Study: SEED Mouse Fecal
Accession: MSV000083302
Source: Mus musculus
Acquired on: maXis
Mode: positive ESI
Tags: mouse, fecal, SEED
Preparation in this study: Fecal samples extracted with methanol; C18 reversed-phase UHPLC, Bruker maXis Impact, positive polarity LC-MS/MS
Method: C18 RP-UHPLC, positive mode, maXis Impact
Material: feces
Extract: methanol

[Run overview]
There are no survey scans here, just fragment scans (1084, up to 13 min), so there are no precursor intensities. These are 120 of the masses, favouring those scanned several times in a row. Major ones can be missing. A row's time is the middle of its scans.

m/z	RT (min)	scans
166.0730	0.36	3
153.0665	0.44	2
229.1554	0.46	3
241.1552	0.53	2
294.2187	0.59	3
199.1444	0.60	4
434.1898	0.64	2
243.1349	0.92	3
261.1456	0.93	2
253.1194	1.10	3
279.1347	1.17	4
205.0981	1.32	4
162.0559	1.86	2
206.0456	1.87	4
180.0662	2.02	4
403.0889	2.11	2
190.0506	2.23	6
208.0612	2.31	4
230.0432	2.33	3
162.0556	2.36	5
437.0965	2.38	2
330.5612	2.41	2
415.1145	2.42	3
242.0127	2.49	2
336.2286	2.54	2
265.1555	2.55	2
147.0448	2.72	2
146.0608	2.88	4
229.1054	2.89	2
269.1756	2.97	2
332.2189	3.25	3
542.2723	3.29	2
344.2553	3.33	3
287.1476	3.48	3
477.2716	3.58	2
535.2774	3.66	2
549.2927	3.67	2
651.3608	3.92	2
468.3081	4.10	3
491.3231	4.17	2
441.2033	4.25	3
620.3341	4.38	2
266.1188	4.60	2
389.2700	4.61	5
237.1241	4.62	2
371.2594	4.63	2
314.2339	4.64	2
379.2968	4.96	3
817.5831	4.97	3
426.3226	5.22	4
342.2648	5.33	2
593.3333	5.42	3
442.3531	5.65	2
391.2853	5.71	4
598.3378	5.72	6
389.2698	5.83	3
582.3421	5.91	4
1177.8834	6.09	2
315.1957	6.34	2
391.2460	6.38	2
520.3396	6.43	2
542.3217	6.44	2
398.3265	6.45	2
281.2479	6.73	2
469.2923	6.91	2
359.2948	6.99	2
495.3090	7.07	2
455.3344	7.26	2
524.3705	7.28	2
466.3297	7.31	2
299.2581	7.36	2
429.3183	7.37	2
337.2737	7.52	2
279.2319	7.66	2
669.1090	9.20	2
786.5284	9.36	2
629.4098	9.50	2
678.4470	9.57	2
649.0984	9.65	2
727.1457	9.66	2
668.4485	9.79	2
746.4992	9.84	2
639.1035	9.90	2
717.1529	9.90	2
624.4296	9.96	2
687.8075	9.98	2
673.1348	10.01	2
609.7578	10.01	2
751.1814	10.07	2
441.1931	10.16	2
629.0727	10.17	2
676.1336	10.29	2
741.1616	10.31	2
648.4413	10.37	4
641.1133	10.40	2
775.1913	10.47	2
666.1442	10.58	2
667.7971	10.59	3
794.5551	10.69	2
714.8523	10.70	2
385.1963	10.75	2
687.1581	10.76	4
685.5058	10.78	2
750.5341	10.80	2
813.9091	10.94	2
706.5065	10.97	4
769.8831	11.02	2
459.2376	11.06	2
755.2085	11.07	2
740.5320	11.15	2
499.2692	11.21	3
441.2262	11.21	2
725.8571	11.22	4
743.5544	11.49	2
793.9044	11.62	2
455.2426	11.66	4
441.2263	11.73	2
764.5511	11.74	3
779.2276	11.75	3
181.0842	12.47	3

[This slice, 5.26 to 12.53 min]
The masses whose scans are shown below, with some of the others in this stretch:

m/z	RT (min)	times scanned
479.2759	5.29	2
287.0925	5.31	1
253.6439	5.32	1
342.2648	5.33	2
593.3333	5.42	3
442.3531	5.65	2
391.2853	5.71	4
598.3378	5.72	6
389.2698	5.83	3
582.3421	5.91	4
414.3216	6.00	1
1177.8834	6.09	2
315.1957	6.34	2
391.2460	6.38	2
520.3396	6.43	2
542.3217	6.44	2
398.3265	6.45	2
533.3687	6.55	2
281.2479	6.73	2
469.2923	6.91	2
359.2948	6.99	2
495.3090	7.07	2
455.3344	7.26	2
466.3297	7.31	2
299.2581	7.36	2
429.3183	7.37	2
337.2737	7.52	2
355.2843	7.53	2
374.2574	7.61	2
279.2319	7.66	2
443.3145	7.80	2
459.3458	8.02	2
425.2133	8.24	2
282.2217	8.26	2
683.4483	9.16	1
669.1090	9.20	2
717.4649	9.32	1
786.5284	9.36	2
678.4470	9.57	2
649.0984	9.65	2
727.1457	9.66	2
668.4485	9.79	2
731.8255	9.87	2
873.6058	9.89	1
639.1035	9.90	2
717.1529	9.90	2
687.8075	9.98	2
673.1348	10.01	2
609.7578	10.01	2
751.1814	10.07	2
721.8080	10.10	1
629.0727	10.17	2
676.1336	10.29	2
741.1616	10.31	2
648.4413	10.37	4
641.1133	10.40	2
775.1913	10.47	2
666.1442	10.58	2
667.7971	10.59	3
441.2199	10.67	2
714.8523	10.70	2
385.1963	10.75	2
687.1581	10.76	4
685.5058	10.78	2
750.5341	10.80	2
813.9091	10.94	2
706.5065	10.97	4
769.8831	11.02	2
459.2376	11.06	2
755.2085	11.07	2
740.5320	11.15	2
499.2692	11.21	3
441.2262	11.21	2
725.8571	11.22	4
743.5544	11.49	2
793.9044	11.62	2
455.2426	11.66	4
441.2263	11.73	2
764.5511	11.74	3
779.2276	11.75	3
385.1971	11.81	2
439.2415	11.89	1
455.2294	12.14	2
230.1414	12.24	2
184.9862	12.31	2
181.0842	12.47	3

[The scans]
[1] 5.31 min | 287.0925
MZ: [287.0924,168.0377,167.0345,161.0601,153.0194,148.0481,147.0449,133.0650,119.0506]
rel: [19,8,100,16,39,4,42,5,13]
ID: Tentative: Sakuranetin (C16H14O5, [M+H]+), COc1cc(O)c2c(c1)OC(c1ccc(O)cc1)CC2=O, or a close isomer. (Phenylpropanoids and polyketides > Flavonoids).
Peak formulas, by exact mass: 287.0924 precursor; 167.0345 C8H7O4+; 147.0449 C9H7O2+; 119.0506 C8H7O+

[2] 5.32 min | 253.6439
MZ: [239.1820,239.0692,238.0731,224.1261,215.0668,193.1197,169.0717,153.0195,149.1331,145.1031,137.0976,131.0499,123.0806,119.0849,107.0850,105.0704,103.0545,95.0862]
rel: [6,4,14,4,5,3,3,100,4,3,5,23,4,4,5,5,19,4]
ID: Not annotated.

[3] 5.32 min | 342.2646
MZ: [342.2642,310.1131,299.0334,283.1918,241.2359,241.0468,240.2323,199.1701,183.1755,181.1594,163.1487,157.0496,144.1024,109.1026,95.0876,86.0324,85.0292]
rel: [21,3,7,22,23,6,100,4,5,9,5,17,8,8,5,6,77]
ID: acylcarnitine; CAR 12:1; C19H35NO4; [M+H]+.
Peak formulas, by exact mass: 342.2642 precursor; 283.1918 C16H27O4+ loss of C3H9N; 240.2323 C15H30NO+; 183.1755 C12H23O+; 181.1594 C12H21O+; 163.1487 C12H19+; 157.0496 C7H9O4+; 144.1024 C7H14NO2+; 109.1026 C8H13+; 85.0292 C4H5O2+

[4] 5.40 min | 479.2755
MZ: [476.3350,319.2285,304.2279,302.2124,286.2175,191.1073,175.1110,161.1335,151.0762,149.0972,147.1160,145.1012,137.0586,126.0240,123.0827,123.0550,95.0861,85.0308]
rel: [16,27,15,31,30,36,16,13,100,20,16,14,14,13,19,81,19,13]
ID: Fragments with one fitting formula: 161.1335 C12H17+, 95.0861 C7H11+.

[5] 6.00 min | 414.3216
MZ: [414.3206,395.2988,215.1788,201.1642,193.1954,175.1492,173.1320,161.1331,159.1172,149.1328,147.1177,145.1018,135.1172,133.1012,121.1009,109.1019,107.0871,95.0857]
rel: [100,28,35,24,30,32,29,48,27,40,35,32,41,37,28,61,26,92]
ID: Best ion formula, uncertain: C23H44NO5+.
Peak formulas, by exact mass: 414.3206 precursor; 215.1788 C16H23+; 201.1642 C15H21+; 193.1954 C14H25+; 175.1492 C13H19+; 173.1320 C13H17+; 161.1331 C12H17+; 159.1172 C12H15+; 149.1328 C11H17+; 147.1177 C11H15+; 145.1018 C11H13+; 135.1172 C10H15+; 133.1012 C10H13+; 121.1009 C9H13+; 109.1019 C8H13+; 107.0871 C8H11+; 95.0857 C7H11+

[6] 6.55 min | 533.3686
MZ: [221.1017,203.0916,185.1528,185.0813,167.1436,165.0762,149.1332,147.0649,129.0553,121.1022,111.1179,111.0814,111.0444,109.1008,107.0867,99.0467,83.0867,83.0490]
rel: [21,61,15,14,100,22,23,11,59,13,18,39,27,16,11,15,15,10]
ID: Likely formula C28H52O9 ([M+H]+, ion C28H53O9+).
Candidates for C28H52O9 [M+H]+, with the chance of each: CCCCCCCCC(CC(=O)O)OC(=O)CC(CCCCCCCC)OC1OC(C)C(O)C(O)C1O (11%); other (89%)
Peak formulas, by exact mass: 221.1017 C9H17O6+; 203.0916 C9H15O5+; 185.0813 C9H13O4+; 167.1436 C11H19O+; 165.0762 C6H13O5+; 149.1332 C11H17+; 147.0649 C6H11O4+; 129.0553 C6H9O3+; 121.1022 C9H13+; 111.1179 C8H15+; 111.0814 C7H11O+; 111.0444 C6H7O2+; 109.1008 C8H13+; 107.0867 C8H11+; 83.0867 C6H11+; 83.0490 C5H7O+

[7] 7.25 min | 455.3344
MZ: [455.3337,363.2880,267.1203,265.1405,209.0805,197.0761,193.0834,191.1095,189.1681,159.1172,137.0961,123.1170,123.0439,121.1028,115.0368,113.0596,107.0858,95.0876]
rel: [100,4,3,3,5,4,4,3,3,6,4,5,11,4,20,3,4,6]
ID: Best ion formula, uncertain: C24H48NaO6+. This scan alone may not settle the call.
Peak formulas, by exact mass: 455.3337 precursor; 363.2880 C21H40NaO3+ loss of C3H8O3; 159.1172 C12H15+; 137.0961 C9H13O+; 123.1170 C9H15+; 123.0439 C7H7O2+; 121.1028 C9H13+; 115.0368 C3H8NaO3+; 113.0596 C6H9O2+; 107.0858 C8H11+

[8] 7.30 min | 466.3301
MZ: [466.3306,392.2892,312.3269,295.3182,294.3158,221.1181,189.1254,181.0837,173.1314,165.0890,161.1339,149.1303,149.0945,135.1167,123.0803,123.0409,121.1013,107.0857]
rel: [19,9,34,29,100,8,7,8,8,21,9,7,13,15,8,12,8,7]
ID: A weak lead: LPE O-18:1, C23H48NO6P, [M+H]+. This scan alone may not settle the call.
Peak formulas, by exact mass: 466.3306 precursor; 312.3269 C20H42NO+; 294.3158 C20H40N+; 221.1181 C13H17O3+; 161.1339 C12H17+; 135.1167 C10H15+; 123.0803 C8H11O+; 121.1013 C9H13+; 107.0857 C8H11+

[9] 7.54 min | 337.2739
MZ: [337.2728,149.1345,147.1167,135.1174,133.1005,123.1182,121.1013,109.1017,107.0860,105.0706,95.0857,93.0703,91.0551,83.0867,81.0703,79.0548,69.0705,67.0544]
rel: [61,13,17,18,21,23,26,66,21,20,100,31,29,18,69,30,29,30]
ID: A weak lead: MG 18:2, C21H38O4, [M+H-H2O]+.
Peak formulas, by exact mass: 337.2728 precursor; 149.1345 C11H17+; 147.1167 C11H15+; 135.1174 C10H15+; 123.1182 C9H15+; 121.1013 C9H13+; 109.1017 C8H13+; 107.0860 C8H11+; 105.0706 C8H9+; 95.0857 C7H11+; 93.0703 C7H9+; 91.0551 C7H7+; 83.0867 C6H11+; 81.0703 C6H9+; 79.0548 C6H7+; 69.0705 C5H9+; 67.0544 C5H7+

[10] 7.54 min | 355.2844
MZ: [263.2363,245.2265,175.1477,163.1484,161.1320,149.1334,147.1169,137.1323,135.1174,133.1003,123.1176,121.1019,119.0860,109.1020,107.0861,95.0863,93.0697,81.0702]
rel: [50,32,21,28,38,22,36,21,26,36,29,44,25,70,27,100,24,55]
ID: Comes out with scan 9, and the two masses fit one molecule, C21H38O4, as [M+H-H2O]+ there and [M+H]+ here. So this ion is probably C21H39O4+.
Peak formulas, by exact mass: 263.2363 C18H31O+ loss of C3H8O3; 245.2265 C18H29+; 175.1477 C13H19+; 163.1484 C12H19+; 161.1320 C12H17+; 149.1334 C11H17+; 147.1169 C11H15+; 137.1323 C10H17+; 135.1174 C10H15+; 123.1176 C9H15+; 121.1019 C9H13+; 119.0860 C9H11+; 109.1020 C8H13+; 107.0861 C8H11+; 95.0863 C7H11+; 93.0697 C7H9+; 81.0702 C6H9+

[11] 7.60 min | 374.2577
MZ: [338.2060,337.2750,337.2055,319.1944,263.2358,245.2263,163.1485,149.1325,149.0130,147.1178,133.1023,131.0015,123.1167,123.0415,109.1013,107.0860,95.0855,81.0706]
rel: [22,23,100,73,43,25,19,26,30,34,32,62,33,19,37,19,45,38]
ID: Fragments with one fitting formula: 163.1485 C12H19+, 147.1178 C11H15+, 133.1023 C10H13+, 109.1013 C8H13+, 107.0860 C8H11+, 95.0855 C7H11+, 81.0706 C6H9+.

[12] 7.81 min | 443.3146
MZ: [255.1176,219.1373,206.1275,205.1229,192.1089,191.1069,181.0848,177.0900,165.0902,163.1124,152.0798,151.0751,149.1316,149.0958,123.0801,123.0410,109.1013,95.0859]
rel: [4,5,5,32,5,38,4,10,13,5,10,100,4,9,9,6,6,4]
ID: Tentatively CC(=CCCC1(C)CCc2c(C)c(O)cc(C)c2O1)CCC=C(C)CCCC(C)C(=O)O or a related isomer (C28H42O4, [M+H]+). Likely class: Prenol lipids.
Candidates for C28H42O4 [M+H]+, with the chance of each: CC(=CCCC1(C)CCc2c(C)c(O)cc(C)c2O1)CCC=C(C)CCCC(C)C(=O)O (8%); COc1cc(C)c2c(c1)CCC(C)(CCC=C(C)CCC=C(C)CCCC(C)C(=O)O)O2 (8%); CC(=CCCC1(C)CCc2cc(O)c(C)c(C)c2O1)CCC=C(C)CCCC(C)C(=O)O (in silico) (7%); COC(=O)C(C)CCCC(C)=CCCC(C)=CCCC1(C)CCc2cc(O)cc(C)c2O1 (4%); other (73%)
Peak formulas, by exact mass: 219.1373 C14H19O2+; 205.1229 C13H17O2+; 191.1069 C12H15O2+; 163.1124 C11H15O+; 151.0751 C9H11O2+; 149.0958 C10H13O+; 123.0801 C8H11O+; 109.1013 C8H13+; 95.0859 C7H11+

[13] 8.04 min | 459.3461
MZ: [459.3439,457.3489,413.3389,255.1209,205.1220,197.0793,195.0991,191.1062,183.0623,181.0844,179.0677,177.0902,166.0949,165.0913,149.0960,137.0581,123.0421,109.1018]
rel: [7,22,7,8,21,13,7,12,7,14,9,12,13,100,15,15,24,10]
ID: Best ion formula, uncertain: C29H47O4+. Likely class: Prenol lipids.
Candidates, with the chance of each: CC(=CCCC(C)CCCC(C)CCCC1(C)CCc2c(C)c(O)c(C)c(C)c2O1)C(=O)O as [M+H]+ (in silico) (11%); Cc1c(C)c2c(c(C=O)c1O)CCC(C)(C(=O)CCC(C)CCCC(C)CCCC(C)C)O2 as [M+H]+ (8%); CC1=C(C)C(=O)C(CCC(C)(O)CCCC(C)CCCC(C)CCCC(C)C(=O)O)=C(C)C1=O as [M+H-H2O]+ (4%); Cc1c(C)c2c(c(C)c1OCCCCC(=O)O)CCC(C)(C=CCC(C)CCCC(C)C)O2 as [M+H]+ (3%); other (74%)
Peak formulas, by exact mass: 459.3439 precursor; 205.1220 C13H17O2+; 191.1062 C12H15O2+; 165.0913 C10H13O2+; 149.0960 C10H13O+; 109.1018 C8H13+

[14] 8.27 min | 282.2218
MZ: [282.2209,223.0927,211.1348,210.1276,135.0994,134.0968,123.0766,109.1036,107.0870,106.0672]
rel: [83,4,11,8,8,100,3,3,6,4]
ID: Likely formula C20H27N ([M+H]+, ion C20H28N+). Likely class: Benzene and substituted derivatives. This scan alone may not settle the call.
Candidates for C20H27N [M+H]+, with the chance of each: N-phenyl-4-(2,4,4-trimethylpentan-2-yl)aniline, CC(C)(C)CC(C)(C)c1ccc(Nc2ccccc2)cc1 (29%); DBDPA, CC(C)(C)c1ccc(Nc2ccc(C(C)(C)C)cc2)cc1 (3%); other (68%)
Peak formulas, by exact mass: 282.2209 precursor; 210.1276 C15H16N+ loss of C5H12; 134.0968 C9H12N+; 107.0870 C8H11+

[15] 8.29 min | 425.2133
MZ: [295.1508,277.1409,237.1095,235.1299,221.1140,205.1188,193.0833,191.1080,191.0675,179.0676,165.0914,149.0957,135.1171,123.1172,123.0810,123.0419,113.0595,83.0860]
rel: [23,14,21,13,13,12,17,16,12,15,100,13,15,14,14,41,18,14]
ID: Fragments with one fitting formula: 135.1171 C10H15+, 123.1172 C9H15+, 83.0860 C6H11+.

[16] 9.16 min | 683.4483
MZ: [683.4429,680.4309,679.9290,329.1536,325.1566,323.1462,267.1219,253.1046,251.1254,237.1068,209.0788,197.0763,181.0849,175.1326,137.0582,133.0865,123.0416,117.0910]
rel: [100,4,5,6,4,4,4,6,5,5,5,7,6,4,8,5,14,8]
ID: No annotation.

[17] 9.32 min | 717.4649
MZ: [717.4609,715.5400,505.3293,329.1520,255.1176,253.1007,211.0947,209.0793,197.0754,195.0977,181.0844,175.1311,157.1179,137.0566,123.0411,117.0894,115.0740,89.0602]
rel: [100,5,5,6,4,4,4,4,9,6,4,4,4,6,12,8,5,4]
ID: Fragments with one fitting formula: 89.0602 C4H9O2+. Commonly read as 89.0602 (polyethylene glycol unit), though other structures fit.

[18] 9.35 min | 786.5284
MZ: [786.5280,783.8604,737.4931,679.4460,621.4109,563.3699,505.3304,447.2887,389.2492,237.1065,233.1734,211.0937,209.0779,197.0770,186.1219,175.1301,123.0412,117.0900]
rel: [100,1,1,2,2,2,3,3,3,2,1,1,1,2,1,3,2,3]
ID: No annotation.

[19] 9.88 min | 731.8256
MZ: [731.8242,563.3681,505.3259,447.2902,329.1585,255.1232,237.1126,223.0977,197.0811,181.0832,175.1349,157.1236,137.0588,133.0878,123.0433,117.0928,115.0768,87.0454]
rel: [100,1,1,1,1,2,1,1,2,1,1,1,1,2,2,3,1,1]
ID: Fragments with one fitting formula: 117.0928 C6H13O2+, 115.0768 C6H11O2+, 87.0454 C4H7O2+.

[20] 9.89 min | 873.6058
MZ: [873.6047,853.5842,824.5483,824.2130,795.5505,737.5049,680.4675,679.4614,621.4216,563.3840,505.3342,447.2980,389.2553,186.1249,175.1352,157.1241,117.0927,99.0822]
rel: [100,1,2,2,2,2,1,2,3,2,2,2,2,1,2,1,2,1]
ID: Fragments with one fitting formula: 157.1241 C9H17O2+, 117.0927 C6H13O2+.

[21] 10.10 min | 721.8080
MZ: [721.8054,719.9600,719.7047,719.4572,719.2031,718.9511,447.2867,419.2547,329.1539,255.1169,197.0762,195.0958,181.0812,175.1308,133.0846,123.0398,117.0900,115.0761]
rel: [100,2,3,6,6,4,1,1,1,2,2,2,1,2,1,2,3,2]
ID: Unassigned.

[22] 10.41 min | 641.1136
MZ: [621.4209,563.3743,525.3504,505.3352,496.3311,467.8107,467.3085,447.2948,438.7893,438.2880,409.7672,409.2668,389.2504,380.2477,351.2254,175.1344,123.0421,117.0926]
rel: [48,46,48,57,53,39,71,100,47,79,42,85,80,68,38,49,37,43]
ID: Fragments with one fitting formula: 117.0926 C6H13O2+.

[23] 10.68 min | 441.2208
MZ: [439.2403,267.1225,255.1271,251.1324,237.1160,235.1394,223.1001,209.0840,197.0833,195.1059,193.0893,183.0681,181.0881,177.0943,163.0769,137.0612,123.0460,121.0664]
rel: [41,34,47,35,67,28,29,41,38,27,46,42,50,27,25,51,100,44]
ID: Fragments with one fitting formula: 121.0664 C8H9O+.

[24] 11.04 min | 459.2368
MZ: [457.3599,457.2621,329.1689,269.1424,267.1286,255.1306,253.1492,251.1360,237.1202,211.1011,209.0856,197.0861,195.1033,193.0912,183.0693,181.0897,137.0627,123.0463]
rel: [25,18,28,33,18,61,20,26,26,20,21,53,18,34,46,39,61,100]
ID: No annotation.

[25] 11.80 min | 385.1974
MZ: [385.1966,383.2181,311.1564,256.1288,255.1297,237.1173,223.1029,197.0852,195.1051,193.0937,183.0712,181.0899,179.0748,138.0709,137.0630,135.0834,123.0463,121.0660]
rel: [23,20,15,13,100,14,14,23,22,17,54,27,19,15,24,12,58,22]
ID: Fragments with one fitting formula: 121.0660 C8H9O+.

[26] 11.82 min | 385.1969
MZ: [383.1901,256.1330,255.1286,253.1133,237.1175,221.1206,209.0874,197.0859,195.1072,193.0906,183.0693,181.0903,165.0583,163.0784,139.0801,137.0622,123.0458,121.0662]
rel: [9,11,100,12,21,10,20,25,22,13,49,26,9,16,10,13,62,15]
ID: Fragments with one fitting formula: 123.0458 C7H7O2+, 121.0662 C8H9O+.

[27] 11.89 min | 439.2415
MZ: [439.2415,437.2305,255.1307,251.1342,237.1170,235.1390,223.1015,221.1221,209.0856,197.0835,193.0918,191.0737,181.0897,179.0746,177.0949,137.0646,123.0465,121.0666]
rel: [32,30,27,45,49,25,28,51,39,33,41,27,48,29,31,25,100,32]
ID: Fragments with one fitting formula: 121.0666 C8H9O+.

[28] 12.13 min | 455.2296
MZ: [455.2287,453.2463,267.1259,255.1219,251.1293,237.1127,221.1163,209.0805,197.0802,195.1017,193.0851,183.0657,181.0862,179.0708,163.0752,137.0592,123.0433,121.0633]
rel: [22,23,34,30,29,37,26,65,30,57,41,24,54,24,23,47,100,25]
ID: Likely formula C21H36O9 ([M+Na]+, ion C21H36NaO9+). This scan alone may not settle the call.
Peak formulas, by exact mass: 455.2287 precursor; 267.1259 C14H19O5+; 255.1219 C11H20NaO5+; 251.1293 C14H19O4+; 221.1163 C11H18NaO3+; 197.0802 C8H14NaO4+; 195.1017 C11H15O3+; 193.0851 C9H14NaO3+; 183.0657 C9H11O4+; 181.0862 C10H13O3+; 179.0708 C10H11O3+; 163.0752 C10H11O2+; 123.0433 C5H8NaO2+; 121.0633 C6H10NaO+

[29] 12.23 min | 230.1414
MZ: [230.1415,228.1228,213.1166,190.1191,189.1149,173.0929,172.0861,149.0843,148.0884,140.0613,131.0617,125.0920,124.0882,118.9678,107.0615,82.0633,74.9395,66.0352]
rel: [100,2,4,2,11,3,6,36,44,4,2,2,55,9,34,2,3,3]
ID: Best ion formula, uncertain: C12H16N5+. This scan alone may not settle the call.
Peak formulas, by exact mass: 230.1415 precursor; 189.1149 C10H13N4+ loss of C2H3N; 148.0884 C8H10N3+ loss of C4H6N2; 131.0617 C8H7N2+ loss of C4H9N3; 124.0882 C6H10N3+; 107.0615 C6H7N2+; 66.0352 C4H4N+

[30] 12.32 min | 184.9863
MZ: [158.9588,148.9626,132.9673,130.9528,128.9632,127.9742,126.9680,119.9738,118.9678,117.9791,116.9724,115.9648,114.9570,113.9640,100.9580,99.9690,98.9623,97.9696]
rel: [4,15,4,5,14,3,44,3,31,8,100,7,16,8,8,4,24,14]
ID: Likely inorganic or metal-containing ion.

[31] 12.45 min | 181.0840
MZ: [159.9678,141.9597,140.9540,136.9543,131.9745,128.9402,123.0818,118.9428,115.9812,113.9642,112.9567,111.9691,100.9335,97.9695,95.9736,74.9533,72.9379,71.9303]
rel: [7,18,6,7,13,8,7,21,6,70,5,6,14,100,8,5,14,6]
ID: Likely inorganic or metal-containing ion.

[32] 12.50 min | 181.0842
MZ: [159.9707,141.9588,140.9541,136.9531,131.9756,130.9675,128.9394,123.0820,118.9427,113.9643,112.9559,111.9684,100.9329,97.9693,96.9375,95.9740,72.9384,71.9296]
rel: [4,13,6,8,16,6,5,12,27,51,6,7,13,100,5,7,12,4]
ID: Likely inorganic or metal-containing ion.

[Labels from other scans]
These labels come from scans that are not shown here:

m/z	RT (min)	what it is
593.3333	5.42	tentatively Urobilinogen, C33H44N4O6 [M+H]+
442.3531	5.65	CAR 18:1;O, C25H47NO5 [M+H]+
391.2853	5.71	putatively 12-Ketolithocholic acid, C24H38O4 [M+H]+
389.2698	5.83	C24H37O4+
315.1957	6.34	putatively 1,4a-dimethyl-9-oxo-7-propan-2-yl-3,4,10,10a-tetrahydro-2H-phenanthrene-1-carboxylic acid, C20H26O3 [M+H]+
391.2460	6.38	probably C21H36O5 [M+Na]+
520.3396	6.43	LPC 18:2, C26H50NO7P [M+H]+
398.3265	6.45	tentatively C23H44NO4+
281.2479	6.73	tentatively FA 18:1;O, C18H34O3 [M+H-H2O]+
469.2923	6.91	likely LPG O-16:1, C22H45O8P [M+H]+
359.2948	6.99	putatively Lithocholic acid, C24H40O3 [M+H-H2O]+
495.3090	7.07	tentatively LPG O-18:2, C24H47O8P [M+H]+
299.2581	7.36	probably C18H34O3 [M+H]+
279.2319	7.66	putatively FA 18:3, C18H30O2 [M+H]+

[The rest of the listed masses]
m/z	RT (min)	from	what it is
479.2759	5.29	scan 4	unknown
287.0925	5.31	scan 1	tentatively Sakuranetin or an isomer, C16H14O5 [M+H]+
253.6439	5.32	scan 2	unknown
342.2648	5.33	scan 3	CAR 12:1, C19H35NO4 [M+H]+
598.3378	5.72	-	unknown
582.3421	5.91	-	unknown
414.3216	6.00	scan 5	tentatively C23H44NO5+
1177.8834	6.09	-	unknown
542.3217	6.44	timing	probably [M+Na]+ of the molecule that gives 520.3396 (LPC 18:2)
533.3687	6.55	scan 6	probably C28H52O9 [M+H]+
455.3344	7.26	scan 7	tentatively C24H48NaO6+
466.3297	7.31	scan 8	tentatively LPE O-18:1, C23H48NO6P [M+H]+
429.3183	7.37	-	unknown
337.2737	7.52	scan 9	tentatively MG 18:2, C21H38O4 [M+H-H2O]+
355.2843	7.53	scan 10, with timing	probably [M+H]+ of the molecule that gives 337.2737 (tentatively MG 18:2)
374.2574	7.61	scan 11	unknown
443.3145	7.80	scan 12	tentatively CC(=CCCC1(C)CCc2c(C)c(O)cc(C)c2O1)CCC=C(C)CCCC(C)C(=O)O or an isomer, C28H42O4 [M+H]+
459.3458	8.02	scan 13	tentatively C29H47O4+
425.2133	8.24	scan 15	unknown
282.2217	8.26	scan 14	probably C20H27N [M+H]+
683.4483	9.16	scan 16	unknown
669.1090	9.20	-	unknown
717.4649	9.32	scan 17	unknown
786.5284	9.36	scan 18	unknown
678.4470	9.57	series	likely an ethoxylated polymer, in a series with steps of C2H4O
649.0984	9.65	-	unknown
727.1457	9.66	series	likely an ethoxylated polymer, in a series with steps of C2H4O
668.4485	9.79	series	likely an ethoxylated polymer, in a series with steps of C2H4O
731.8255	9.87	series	likely an ethoxylated polymer, in a series with steps of C2H4O
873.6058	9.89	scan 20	unknown
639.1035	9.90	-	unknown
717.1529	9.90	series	likely an ethoxylated polymer, in a series with steps of C2H4O
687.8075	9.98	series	likely an ethoxylated polymer, in a series with steps of C2H4O
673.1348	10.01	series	likely an ethoxylated polymer, in a series with steps of C2H4O
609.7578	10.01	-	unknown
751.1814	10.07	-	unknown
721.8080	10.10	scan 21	unknown
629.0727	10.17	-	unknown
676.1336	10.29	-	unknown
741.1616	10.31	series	likely an ethoxylated polymer, in a series with steps of C2H4O
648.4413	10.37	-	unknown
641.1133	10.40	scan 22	unknown
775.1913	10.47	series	likely an ethoxylated polymer, in a series with steps of C2H4O
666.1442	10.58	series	likely an ethoxylated polymer, in a series with steps of C2H4O
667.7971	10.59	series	likely an ethoxylated polymer, in a series with steps of C2H4O
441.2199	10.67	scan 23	unknown
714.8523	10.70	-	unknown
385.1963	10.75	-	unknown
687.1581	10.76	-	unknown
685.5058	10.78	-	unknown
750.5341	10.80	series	likely an ethoxylated polymer, in a series with steps of C2H4O
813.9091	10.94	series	likely an ethoxylated polymer, in a series with steps of C2H4O
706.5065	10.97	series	likely an ethoxylated polymer, in a series with steps of C2H4O
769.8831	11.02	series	likely an ethoxylated polymer, in a series with steps of C2H4O
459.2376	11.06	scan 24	unknown
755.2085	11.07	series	likely an ethoxylated polymer, in a series with steps of C2H4O
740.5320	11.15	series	likely an ethoxylated polymer, in a series with steps of C2H4O
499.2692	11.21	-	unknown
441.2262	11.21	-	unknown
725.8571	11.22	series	likely an ethoxylated polymer, in a series with steps of C2H4O
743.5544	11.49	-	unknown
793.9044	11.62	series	likely an ethoxylated polymer, in a series with steps of C2H4O
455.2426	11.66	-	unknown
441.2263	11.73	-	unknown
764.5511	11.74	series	likely an ethoxylated polymer, in a series with steps of C2H4O
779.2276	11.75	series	likely an ethoxylated polymer, in a series with steps of C2H4O
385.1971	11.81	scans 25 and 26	unknown
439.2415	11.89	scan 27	unknown
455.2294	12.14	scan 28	probably C21H36O9 [M+Na]+
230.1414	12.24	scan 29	tentatively C12H16N5+
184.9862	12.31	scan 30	probably an inorganic or metal-containing ion
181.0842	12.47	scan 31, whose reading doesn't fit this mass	unknown

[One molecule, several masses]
- At 6.43 min, 2 masses probably come from one molecule, LPC 18:2 (C26H50NO7P): 520.3396 [M+H]+ and 542.3217 [M+Na]+.
- At 7.52 min, 2 masses probably come from one molecule, tentatively MG 18:2 (C21H38O4): 337.2737 [M+H-H2O]+ and 355.2843 [M+H]+.